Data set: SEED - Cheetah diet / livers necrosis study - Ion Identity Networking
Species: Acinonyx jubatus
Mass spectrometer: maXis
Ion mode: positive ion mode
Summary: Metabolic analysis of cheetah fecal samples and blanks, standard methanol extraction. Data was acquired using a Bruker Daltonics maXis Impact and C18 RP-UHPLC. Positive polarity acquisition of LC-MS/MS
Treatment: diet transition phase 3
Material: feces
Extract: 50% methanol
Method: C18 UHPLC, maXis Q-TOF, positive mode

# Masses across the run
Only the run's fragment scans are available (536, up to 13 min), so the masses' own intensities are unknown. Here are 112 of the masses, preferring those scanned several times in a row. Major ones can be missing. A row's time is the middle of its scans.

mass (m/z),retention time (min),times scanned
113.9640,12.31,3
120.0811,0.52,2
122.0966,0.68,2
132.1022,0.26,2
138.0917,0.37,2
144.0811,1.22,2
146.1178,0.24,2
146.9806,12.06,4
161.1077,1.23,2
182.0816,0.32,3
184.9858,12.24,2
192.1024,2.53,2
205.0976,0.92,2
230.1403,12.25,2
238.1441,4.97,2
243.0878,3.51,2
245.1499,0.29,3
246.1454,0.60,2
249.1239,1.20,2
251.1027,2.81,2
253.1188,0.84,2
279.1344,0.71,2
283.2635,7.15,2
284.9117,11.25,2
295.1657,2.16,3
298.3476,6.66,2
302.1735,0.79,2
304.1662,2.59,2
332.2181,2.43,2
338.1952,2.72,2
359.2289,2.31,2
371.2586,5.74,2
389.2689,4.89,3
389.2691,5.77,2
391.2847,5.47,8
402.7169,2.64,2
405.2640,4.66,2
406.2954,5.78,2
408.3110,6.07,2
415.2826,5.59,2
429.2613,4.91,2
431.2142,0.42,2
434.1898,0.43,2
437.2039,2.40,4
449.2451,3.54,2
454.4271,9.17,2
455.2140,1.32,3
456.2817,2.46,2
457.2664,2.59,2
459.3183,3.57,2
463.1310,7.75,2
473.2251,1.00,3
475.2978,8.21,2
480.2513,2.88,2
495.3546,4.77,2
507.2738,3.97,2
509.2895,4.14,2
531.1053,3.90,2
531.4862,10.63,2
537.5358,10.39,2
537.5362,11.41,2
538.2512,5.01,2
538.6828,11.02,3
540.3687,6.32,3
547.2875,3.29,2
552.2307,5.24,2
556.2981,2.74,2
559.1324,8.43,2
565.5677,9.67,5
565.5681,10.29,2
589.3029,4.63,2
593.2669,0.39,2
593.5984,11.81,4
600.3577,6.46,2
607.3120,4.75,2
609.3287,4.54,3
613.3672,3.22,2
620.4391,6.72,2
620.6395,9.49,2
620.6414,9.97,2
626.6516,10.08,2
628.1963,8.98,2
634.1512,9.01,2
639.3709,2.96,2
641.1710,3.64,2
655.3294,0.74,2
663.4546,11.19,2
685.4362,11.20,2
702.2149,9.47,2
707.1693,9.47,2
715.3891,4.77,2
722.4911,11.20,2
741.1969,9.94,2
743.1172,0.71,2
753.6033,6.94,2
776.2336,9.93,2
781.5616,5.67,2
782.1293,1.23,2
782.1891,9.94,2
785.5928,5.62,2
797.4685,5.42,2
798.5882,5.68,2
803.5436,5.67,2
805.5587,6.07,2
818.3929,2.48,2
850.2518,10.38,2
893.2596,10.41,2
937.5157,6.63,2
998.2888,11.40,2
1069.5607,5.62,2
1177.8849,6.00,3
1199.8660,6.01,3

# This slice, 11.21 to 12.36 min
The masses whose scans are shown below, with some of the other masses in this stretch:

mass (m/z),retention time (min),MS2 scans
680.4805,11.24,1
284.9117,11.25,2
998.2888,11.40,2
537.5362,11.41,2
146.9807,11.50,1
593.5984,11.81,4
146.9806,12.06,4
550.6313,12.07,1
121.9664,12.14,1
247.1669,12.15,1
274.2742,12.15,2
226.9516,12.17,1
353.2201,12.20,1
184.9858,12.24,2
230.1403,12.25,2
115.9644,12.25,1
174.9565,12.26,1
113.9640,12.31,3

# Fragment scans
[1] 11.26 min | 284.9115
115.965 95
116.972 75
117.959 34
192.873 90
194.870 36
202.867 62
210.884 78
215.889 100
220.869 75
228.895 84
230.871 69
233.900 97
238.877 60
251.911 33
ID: Likely inorganic or metal-containing ion. Confidence 0.80.

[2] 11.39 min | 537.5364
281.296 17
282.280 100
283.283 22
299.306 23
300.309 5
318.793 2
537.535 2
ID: Tentatively N-[2-(hexadecanoylamino)ethyl]hexadecanamide, CCCCCCCCCCCCCCCC(=O)NCCNC(=O)CCCCCCCCCCCCCCC or a related isomer (C34H68N2O2, [M+H]+). Confidence 0.65. Class: Fatty Acyls.
Annotated peaks: 537.535 precursor | 299.306 C18H39N2O+ | 282.280 C18H36NO+ | 281.296 C18H37N2+

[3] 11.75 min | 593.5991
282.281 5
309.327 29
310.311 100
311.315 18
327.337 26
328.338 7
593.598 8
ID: Likely CCCCCCCCCCCCCCCCCC(=O)NCCNC(=O)CCCCCCCCCCCCCCCCC or a close isomer (C38H76N2O2, [M+H]+). Confidence 0.75. Class: Fatty Acyls.
Annotated peaks: 593.598 precursor | 327.337 C20H43N2O+ | 310.311 C20H40NO+ | 309.327 C20H41N2+ | 282.281 C18H36NO+

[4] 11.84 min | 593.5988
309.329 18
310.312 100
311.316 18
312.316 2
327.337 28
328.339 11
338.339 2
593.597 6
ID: Likely CCCCCCCCCCCCCCCCCC(=O)NCCNC(=O)CCCCCCCCCCCCCCCCC or a close isomer (C38H76N2O2, [M+H]+). Confidence 0.75. Class: Fatty Acyls.
Annotated peaks: 593.597 precursor | 327.337 C20H43N2O+ | 310.312 C20H40NO+ | 309.329 C20H41N2+

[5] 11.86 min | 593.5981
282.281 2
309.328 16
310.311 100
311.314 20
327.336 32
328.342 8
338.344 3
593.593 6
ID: Likely CCCCCCCCCCCCCCCCCC(=O)NCCNC(=O)CCCCCCCCCCCCCCCCC or a close isomer (C38H76N2O2, [M+H]+). Confidence 0.75. Class: Fatty Acyls.
Annotated peaks: 593.593 precursor | 327.336 C20H43N2O+ | 310.311 C20H40NO+ | 309.328 C20H41N2+

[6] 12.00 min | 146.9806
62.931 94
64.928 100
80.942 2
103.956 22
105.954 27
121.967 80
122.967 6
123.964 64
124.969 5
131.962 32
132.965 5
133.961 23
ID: Likely inorganic or metal-containing ion. Confidence 0.80.

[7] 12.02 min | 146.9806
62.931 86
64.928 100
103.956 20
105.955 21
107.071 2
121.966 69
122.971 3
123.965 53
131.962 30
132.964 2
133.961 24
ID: Likely inorganic or metal-containing ion. Confidence 0.80.

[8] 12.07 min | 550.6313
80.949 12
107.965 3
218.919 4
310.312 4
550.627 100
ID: Likely inorganic or metal-containing ion. Confidence 0.65.

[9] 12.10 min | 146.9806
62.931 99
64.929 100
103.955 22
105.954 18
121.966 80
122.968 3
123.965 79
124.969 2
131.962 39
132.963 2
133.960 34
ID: Likely inorganic or metal-containing ion. Confidence 0.80.

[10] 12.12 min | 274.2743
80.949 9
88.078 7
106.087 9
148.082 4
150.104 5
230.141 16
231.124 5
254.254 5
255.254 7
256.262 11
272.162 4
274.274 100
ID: Tentative composition C16H36NO2+.

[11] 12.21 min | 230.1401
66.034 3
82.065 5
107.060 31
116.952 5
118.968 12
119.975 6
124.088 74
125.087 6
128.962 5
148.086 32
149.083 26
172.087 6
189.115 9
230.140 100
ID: Tentative composition C12H16N5+. This scan alone may not settle the call. Confidence 0.80.
Annotated peaks: 230.140 precursor | 172.087 C10H10N3+ | 149.083 C7H9N4+ | 148.086 C8H10N3+ | 124.088 C6H10N3+ | 107.060 C6H7N2+ | 82.065 C5H8N+ | 66.034 C4H4N+

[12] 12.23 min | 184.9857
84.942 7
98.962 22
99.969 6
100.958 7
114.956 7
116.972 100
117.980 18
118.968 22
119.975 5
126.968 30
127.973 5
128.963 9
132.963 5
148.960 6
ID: Likely inorganic or metal-containing ion. Confidence 0.80.

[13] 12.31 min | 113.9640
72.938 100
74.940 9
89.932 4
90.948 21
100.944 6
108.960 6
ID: Likely inorganic or metal-containing ion. Confidence 0.80.

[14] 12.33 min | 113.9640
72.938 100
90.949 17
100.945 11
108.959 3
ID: Likely inorganic or metal-containing ion. Confidence 0.80.

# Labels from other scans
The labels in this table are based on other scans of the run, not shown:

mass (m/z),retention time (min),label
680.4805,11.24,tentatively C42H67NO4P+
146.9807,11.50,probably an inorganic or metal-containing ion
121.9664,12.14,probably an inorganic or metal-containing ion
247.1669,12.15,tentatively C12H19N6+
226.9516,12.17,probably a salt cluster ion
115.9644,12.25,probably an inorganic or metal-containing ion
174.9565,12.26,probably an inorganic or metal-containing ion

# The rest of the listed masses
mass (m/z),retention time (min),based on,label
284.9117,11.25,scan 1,probably an inorganic or metal-containing ion
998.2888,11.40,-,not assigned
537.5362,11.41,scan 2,"tentatively N-[2-(hexadecanoylamino)ethyl]hexadecanamide or an isomer, C34H68N2O2 [M+H]+, usually a lab contaminant"
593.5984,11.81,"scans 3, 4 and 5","likely CCCCCCCCCCCCCCCCCC(=O)NCCNC(=O)CCCCCCCCCCCCCCCCC or an isomer, C38H76N2O2 [M+H]+, usually a lab contaminant"
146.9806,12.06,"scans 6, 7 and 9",probably an inorganic or metal-containing ion
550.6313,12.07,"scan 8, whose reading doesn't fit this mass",not assigned
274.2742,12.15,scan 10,tentatively C16H36NO2+
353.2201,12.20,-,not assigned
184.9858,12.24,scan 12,probably an inorganic or metal-containing ion
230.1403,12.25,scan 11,tentatively C12H16N5+
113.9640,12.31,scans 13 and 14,probably an inorganic or metal-containing ion